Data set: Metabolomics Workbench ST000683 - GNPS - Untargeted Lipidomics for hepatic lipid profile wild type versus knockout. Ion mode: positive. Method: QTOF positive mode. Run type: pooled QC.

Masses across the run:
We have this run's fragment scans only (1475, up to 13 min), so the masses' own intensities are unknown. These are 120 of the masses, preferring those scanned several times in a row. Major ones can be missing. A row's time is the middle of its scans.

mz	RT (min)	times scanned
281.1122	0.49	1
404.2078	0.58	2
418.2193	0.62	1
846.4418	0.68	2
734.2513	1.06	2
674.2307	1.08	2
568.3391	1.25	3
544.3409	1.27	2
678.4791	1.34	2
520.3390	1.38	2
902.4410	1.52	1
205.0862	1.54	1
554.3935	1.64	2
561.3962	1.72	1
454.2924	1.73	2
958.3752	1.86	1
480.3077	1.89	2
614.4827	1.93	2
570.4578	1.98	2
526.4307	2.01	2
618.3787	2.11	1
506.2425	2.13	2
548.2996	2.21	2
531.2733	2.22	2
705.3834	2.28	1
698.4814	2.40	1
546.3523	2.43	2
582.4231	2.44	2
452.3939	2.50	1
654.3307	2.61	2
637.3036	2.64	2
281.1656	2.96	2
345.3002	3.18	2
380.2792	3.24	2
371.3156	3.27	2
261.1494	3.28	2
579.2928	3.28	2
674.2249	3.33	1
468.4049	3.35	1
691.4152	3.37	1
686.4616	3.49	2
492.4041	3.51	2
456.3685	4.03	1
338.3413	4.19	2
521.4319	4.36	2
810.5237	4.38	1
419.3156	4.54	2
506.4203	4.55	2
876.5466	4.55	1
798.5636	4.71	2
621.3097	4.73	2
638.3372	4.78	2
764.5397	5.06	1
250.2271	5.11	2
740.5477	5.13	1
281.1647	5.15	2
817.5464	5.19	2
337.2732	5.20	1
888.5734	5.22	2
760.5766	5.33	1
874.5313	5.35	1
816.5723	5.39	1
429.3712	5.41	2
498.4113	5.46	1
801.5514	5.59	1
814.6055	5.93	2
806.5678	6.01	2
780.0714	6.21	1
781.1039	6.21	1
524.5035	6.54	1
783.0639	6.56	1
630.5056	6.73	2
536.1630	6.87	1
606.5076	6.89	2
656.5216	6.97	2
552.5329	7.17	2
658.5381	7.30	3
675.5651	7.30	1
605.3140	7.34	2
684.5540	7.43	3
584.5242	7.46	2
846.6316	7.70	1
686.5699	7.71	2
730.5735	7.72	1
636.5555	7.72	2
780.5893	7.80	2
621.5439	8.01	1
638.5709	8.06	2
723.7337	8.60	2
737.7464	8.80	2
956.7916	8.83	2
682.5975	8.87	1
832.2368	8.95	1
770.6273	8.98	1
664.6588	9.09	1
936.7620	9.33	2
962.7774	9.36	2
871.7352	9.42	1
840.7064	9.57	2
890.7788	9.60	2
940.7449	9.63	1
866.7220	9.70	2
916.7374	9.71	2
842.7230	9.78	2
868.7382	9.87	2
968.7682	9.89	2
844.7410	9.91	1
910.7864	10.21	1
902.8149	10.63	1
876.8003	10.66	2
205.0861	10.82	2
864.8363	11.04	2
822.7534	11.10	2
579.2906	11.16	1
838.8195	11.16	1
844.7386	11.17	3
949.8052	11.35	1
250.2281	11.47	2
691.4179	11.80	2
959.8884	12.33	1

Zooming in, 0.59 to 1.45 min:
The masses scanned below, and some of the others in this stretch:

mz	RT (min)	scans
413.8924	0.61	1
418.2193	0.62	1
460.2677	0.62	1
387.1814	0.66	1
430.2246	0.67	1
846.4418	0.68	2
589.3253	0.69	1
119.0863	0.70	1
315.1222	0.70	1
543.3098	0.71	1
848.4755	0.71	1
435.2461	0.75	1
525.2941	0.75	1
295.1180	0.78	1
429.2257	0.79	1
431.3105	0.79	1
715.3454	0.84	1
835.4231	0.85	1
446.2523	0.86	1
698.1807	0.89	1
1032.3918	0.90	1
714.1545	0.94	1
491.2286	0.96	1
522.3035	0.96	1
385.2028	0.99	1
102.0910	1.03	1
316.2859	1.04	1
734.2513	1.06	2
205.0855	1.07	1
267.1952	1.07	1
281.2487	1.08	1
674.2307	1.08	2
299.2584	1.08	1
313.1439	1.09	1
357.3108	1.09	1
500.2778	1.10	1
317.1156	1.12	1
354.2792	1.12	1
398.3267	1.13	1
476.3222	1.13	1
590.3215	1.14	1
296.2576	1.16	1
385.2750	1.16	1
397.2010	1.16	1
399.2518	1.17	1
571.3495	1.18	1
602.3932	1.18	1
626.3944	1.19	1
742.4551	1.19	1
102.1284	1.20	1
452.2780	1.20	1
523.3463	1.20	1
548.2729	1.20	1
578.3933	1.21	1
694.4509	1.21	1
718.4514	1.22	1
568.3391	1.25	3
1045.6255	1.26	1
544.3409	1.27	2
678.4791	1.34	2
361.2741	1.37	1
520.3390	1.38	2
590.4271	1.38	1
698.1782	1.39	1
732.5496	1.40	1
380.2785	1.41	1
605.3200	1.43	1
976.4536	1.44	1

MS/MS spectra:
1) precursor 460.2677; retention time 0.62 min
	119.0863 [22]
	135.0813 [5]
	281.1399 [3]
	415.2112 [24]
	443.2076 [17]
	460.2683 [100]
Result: Best ion formula, uncertain: C26H38NO6+.
Fragment ions: 460.2683 precursor; 415.2112 C24H31O6+; 281.1399 C15H21O5+; 135.0813 C9H11O+; 119.0863 C9H11+

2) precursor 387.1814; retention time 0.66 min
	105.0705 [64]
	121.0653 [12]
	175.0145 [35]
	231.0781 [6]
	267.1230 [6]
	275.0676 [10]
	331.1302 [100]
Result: Small ions: 121.0653 C8H9O+, 105.0705 C8H9+. Formula: undetermined. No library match.

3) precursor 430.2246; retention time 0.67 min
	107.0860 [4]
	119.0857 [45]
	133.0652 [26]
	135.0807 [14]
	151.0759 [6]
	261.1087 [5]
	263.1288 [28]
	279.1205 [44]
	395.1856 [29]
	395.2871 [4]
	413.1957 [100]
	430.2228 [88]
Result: Ion C24H32NO6+, likely [M+NH4]+ of C24H28O6; structure open.
Fragment ions: 430.2228 precursor; 413.1957 C24H29O6+; 395.1856 C24H27O5+; 263.1288 C15H19O4+; 151.0759 C9H11O2+; 135.0807 C9H11O+; 133.0652 C9H9O+; 119.0857 C9H11+; 107.0860 C8H11+

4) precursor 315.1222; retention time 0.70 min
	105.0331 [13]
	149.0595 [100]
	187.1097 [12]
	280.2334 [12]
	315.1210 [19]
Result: [M+H]+ of C18H18O5; best candidate, uncertain: Diethylene glycol dibenzoate, O=C(OCCOCCOC(=O)c1ccccc1)c1ccccc1. This scan alone may not settle the call.
Structure candidates for C18H18O5 [M+H]+, most likely first: 0.62 Diethylene glycol dibenzoate, O=C(OCCOCCOC(=O)c1ccccc1)c1ccccc1; 0.38 something else
Fragment ions: 315.1210 precursor; 149.0595 C9H9O2+; 105.0331 C7H5O+

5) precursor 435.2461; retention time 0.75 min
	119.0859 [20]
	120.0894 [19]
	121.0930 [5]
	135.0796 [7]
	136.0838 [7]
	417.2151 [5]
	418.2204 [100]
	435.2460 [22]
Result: Neutral losses: NH3 to 418.2204. Small ions: 119.0859 C9H11+. Formula: undetermined. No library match.

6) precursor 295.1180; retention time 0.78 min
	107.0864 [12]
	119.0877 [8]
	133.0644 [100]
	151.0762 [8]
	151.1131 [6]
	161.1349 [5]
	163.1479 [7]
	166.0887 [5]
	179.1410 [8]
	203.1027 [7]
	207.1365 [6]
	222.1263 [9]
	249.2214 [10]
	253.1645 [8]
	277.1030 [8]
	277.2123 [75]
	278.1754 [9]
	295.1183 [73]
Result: Small ions: 151.0762 C9H11O2+, 107.0864 C8H11+. Formula: undetermined. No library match.

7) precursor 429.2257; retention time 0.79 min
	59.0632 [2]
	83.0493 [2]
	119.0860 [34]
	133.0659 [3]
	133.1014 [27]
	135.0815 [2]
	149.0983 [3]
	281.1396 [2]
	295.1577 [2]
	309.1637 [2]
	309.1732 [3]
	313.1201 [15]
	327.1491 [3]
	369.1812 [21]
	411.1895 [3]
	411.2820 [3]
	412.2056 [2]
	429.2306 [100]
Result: Small ions: 135.0815 C9H11O+, 133.1014 C10H13+, 119.0860 C9H11+. Formula: undetermined. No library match.

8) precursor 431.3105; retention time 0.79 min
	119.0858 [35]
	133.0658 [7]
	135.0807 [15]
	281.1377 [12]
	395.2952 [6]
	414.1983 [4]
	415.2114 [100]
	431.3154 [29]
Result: Small ions: 135.0807 C9H11O+, 119.0858 C9H11+. Formula: undetermined. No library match.

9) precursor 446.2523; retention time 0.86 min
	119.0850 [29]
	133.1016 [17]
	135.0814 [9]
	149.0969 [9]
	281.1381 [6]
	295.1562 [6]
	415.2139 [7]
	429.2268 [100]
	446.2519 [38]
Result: Neutral losses: NH3 to 429.2268. Ranked ion formulas (unconfirmed): C25H36NO6+, score 0.82. Top candidate: [M+NH4]+ of C25H32O6. If C25H36NO6+: fragment formulas: 429.2268 C25H33O6+, 415.2139 C24H31O6+, 281.1381 C15H21O5+, 149.0969 C10H13O+, 135.0814 C9H11O+, 133.1016 C10H13+, 119.0850 C9H11+. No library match.

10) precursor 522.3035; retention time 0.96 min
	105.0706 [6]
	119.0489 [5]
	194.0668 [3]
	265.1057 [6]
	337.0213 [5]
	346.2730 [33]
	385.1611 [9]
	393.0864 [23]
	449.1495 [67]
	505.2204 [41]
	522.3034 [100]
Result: Neutral losses: C6H8O6 to 346.2730. Small ions: 105.0706 C8H9+. Formula: undetermined. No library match.

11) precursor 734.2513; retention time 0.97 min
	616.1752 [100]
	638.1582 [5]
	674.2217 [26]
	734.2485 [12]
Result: Ranked ion formulas (unconfirmed): C35H41N3NaO13+, score 0.08. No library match.

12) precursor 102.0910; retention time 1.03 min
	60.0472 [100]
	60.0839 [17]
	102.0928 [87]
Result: Best ion formula, uncertain: C5H12NO+.

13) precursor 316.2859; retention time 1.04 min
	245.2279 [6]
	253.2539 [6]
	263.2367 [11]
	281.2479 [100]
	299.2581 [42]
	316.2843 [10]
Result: Ion C18H38NO3+, likely [M+NH4]+ of C18H34O3; structure open. Class: Fatty Acyls.
Structure candidates for C18H34O3 [M+NH4]+, most likely first: 0.19 10-Oxooctadecanoic acid, CCCCCCCCC(=O)CCCCCCCCC(=O)O; 0.13 FA 18:1+1O, CCCCCCCCC1OC1CCCCCCCC(=O)O; 0.10 9-Oxooctadecanoic acid, CCCCCCCCCC(=O)CCCCCCCC(=O)O; 0.03 8-oxo-octadecanoic acid, CCCCCCCCCCC(=O)CCCCCCC(=O)O; 0.03 12-Oxooctadecanoic acid, CCCCCCC(=O)CCCCCCCCCCC(=O)O; 0.52 something else
Fragment ions: 316.2843 precursor; 299.2581 C18H35O3+; 281.2479 C18H33O2+; 263.2367 C18H31O+; 253.2539 C17H33O+; 245.2279 C18H29+

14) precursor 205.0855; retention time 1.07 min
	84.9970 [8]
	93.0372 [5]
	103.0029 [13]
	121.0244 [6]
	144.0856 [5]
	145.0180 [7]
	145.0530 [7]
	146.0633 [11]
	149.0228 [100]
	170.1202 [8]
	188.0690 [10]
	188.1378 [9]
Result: [M+H-H2O]+ of C12H14O4; best candidate, uncertain: Monobutyl phthalate, CCCCOC(=O)c1ccccc1C(=O)O. Class: Benzene and substituted derivatives. This scan alone may not settle the call.
Structure candidates for C12H14O4 [M+H-H2O]+, most likely first: 0.63 Monobutyl phthalate, CCCCOC(=O)c1ccccc1C(=O)O; 0.03 Diethyl phthalate, CCOC(=O)c1ccccc1C(=O)OCC; 0.34 something else
Fragment ions: 149.0228 C8H5O3+

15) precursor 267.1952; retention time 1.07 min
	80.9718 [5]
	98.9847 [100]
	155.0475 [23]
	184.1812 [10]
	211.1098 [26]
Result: Best ion formula, uncertain: C16H27O3+. Another ion of the same compound would help confirm this. Much of the strong signal is not assigned to this ion.

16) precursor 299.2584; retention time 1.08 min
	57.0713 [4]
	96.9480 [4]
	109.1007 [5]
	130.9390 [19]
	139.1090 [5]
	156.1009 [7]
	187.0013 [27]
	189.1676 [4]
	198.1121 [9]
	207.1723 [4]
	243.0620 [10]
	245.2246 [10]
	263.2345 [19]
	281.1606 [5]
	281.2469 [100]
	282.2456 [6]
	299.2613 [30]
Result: Elutes with scan 13, and together they fit one molecule, C18H34O3, as [M+NH4]+ there and [M+H]+ here. That would make the ion C18H35O3+.
Structure candidates for C18H34O3 [M+H]+, most likely first: 0.10 10-Oxooctadecanoic acid, CCCCCCCCC(=O)CCCCCCCCC(=O)O; 0.06 12-Oxooctadecanoic acid, CCCCCCC(=O)CCCCCCCCCCC(=O)O; 0.03 4-Oxooctadecanoic acid, CCCCCCCCCCCCCCC(=O)CCC(=O)O; 0.81 something else
Fragment ions: 299.2613 precursor; 281.2469 C18H33O2+; 109.1007 C8H13+

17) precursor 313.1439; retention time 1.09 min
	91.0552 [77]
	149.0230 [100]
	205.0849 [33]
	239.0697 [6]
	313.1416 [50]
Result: Tentatively Benzyl butyl phthalate, CCCCOC(=O)c1ccccc1C(=O)OCc1ccccc1 or a related isomer (C19H20O4, [M+H]+). Class: Benzene and substituted derivatives.
Fragment ions: 313.1416 precursor; 239.0697 C15H11O3+; 205.0849 C12H13O3+; 149.0230 C8H5O3+; 91.0552 C7H7+

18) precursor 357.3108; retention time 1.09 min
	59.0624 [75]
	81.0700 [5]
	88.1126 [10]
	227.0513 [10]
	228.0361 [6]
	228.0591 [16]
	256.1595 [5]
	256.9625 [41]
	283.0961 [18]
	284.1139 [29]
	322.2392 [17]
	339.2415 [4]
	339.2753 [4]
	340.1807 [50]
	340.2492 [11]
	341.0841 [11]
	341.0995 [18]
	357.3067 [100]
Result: Small ions: 88.1126 C5H14N+, 81.0700 C6H9+. Formula: undetermined. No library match.

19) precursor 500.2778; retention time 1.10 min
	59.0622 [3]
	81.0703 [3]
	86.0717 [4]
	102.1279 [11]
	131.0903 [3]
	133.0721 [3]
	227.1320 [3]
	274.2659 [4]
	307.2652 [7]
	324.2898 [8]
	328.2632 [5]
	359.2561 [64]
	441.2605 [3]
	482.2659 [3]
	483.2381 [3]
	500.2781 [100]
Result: lysophosphatidylethanolamine; LPE 20:5; C25H42NO7P; [M+H]+.
Fragment ions: 500.2781 precursor; 482.2659 C25H41NO6P+; 328.2632 C22H34NO+; 324.2898 C20H38NO2+; 102.1279 C6H16N+; 81.0703 C6H9+

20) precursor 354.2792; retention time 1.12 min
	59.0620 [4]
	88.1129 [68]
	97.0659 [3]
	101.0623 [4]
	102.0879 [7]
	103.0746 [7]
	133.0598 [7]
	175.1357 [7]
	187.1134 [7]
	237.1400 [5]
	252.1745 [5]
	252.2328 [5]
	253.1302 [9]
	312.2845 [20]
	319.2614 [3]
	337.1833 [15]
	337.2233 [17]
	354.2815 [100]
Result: Small ions: 88.1129 C5H14N+. Ranked ion formulas (unconfirmed): C24H36NO+, score 0.18. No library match.

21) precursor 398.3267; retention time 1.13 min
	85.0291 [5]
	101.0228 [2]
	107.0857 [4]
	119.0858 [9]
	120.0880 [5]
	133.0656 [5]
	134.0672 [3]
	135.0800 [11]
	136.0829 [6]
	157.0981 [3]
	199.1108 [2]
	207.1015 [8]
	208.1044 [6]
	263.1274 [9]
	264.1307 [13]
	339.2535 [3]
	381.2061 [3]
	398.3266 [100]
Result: Best ion formula, uncertain: C23H44NO4+.

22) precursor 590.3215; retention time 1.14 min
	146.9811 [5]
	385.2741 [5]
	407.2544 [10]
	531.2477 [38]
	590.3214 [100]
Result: Tentatively the lipid LPC 22:6 (C30H50NO7P, [M+Na]+).
Fragment ions: 590.3214 precursor; 531.2477 C27H41NaO7P+; 385.2741 C25H37O3+; 146.9811 C2H5NaO4P+

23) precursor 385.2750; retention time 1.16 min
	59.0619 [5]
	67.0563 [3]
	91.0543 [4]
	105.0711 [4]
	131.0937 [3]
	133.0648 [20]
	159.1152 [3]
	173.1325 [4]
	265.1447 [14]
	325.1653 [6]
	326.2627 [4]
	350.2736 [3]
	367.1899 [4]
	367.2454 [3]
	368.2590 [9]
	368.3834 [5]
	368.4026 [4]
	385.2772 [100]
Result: Small ions: 173.1325 C13H17+, 91.0543 C7H7+. Often a marker: 91.0543 (benzyl or tropylium); isomers are possible. Formula: undetermined. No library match.

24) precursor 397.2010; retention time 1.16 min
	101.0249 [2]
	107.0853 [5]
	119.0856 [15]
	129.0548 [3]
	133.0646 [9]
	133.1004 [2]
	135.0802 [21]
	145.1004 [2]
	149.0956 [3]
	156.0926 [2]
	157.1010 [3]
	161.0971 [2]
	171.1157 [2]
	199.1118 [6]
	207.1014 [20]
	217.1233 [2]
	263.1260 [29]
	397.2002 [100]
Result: Best ion formula, uncertain: C24H29O5+.
Structure candidates for C24H30O6 [M+H-H2O]+, most likely first: 0.10 Dimethyldibenzylidene sorbitol, Cc1ccc(C2OC3COC(c4ccc(C)c(C)c4)OC3C(C(O)CO)O2)cc1C; 0.03 Cc1cc(C)cc(C2OC3COC(c4cc(C)cc(C)c4)OC3C(C(O)CO)O2)c1; 0.87 something else
Fragment ions: 397.2002 precursor; 217.1233 C14H17O2+; 207.1014 C12H15O3+; 199.1118 C14H15O+; 161.0971 C11H13O+; 157.1010 C12H13+; 149.0956 C10H13O+; 145.1004 C11H13+; 135.0802 C9H11O+; 133.1004 C10H13+; 133.0646 C9H9O+; 129.0548 C6H9O3+; 119.0856 C9H11+; 107.0853 C8H11+

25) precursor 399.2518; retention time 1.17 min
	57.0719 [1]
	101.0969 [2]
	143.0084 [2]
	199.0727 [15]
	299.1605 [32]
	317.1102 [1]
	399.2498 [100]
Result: [M+H]+ of Tri(butoxyethyl)phosphate (C18H39O7P); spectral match. CCCCOCCOP(=O)(OCCOCCCC)OCCOCCCC Ambiguous: CCCCOC(C)OP(=O)(OC(C)OCCCC)OC(C)OCCCC fits too. Class: Organic phosphoric acids and derivatives.
Fragment ions: 399.2498 precursor; 299.1605 C12H28O6P+; 199.0727 C6H16O5P+; 101.0969 C6H13O+

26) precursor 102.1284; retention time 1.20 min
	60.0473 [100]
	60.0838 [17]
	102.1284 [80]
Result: Best ion formula, uncertain: C6H16N+.

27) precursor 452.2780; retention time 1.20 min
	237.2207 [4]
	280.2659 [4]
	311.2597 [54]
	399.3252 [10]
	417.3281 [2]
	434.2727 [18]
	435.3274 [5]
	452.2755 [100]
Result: LPE 16:1, C21H42NO7P, [M+H]+; lysophosphatidylethanolamine by its class-specific fragments.
Fragment ions: 452.2755 precursor; 311.2597 C19H35O3+; 237.2207 C16H29O+

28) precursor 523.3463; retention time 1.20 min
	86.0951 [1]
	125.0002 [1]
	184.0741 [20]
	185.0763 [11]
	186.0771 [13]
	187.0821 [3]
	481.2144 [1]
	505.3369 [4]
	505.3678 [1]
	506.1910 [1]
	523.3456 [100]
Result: Neutral losses: H2O to 505.3369. Ranked ion formulas (unconfirmed): C27H47N4O6+, score 0.08. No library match.

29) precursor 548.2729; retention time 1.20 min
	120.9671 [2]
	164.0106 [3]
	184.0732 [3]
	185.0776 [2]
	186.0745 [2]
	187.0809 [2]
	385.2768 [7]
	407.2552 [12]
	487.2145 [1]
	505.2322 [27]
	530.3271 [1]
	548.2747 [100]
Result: Ion formula C27H44NNaO7P+; adduct and structure open.
Fragment ions: 548.2747 precursor; 505.2322 C25H39NaO7P+; 407.2552 C25H36NaO3+; 186.0745 C6H13NNaO4+; 185.0776 C7H14NaO4+

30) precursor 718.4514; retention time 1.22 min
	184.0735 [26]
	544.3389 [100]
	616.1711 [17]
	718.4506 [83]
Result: Ranked ion formulas (unconfirmed): C40H64NO10+, score 0.24. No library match.

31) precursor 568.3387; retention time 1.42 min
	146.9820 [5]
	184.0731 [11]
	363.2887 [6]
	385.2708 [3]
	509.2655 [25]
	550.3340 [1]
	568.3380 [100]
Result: Tentatively the lipid LPC 20:3 (C28H52NO7P, [M+Na]+). Another ion of the same compound would help confirm this.
Fragment ions: 568.3380 precursor; 509.2655 C25H43NaO7P+; 146.9820 C2H5NaO4P+

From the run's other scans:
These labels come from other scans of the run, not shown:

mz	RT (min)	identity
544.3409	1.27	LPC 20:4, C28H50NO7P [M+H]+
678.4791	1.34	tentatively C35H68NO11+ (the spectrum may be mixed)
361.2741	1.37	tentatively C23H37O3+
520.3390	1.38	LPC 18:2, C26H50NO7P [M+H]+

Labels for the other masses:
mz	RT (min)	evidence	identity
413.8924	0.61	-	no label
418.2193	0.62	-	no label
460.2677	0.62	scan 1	tentatively C26H38NO6+
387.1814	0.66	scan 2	no label
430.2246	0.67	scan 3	probably C24H28O6 [M+NH4]+
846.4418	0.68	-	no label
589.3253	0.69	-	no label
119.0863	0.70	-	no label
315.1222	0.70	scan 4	tentatively Diethylene glycol dibenzoate, C18H18O5 [M+H]+, usually a lab contaminant
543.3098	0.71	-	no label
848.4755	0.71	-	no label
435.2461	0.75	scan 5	no label
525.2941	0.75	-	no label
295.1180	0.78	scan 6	no label
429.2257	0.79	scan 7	no label
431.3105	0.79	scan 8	no label
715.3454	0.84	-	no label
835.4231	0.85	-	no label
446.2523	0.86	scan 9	no label
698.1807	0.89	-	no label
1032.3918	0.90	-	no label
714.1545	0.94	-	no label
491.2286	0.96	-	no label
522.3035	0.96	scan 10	no label
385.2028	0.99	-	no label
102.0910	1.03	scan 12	tentatively C5H12NO+
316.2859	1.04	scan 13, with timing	probably [M+NH4]+ of the molecule that gives 299.2584 (C18H34O3)
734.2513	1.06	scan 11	no label
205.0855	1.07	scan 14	tentatively Monobutyl phthalate, C12H14O4 [M+H-H2O]+, usually a lab contaminant
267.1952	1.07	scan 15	tentatively C16H27O3+ (the spectrum may be mixed)
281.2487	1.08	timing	probably [M+H-H2O]+ of the molecule that gives 299.2584 (C18H34O3)
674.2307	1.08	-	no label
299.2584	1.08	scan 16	probably C18H34O3 [M+H]+
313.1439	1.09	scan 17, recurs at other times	tentatively Benzyl butyl phthalate or an isomer, C19H20O4 [M+H]+, usually a lab contaminant (perhaps background, or a peak's tail)
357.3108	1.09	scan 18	no label
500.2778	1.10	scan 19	LPE 20:5, C25H42NO7P [M+H]+
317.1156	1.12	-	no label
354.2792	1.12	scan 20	no label
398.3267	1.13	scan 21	tentatively C23H44NO4+
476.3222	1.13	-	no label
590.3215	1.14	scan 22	tentatively LPC 22:6, C30H50NO7P [M+Na]+
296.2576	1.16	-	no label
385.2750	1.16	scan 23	no label
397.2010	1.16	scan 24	tentatively C24H29O5+
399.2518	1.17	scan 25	putatively Tri(butoxyethyl)phosphate or an isomer, C18H39O7P [M+H]+, usually a lab contaminant
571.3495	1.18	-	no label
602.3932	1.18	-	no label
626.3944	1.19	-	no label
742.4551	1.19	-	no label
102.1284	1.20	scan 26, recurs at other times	tentatively C6H16N+ (perhaps background, or a peak's tail)
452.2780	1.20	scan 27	LPE 16:1, C21H42NO7P [M+H]+
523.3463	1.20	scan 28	no label
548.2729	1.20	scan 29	C27H44NNaO7P+
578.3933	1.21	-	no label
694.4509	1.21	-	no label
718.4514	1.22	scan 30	no label
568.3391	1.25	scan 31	tentatively LPC 20:3, C28H52NO7P [M+Na]+
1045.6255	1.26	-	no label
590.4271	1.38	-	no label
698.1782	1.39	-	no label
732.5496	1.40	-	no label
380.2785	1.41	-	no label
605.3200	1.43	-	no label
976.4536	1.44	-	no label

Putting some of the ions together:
- At 1.08 min, 3 masses probably come from one molecule, C18H34O3: 299.2584 [M+H]+, 316.2859 [M+NH4]+ and 281.2487 [M+H-H2O]+.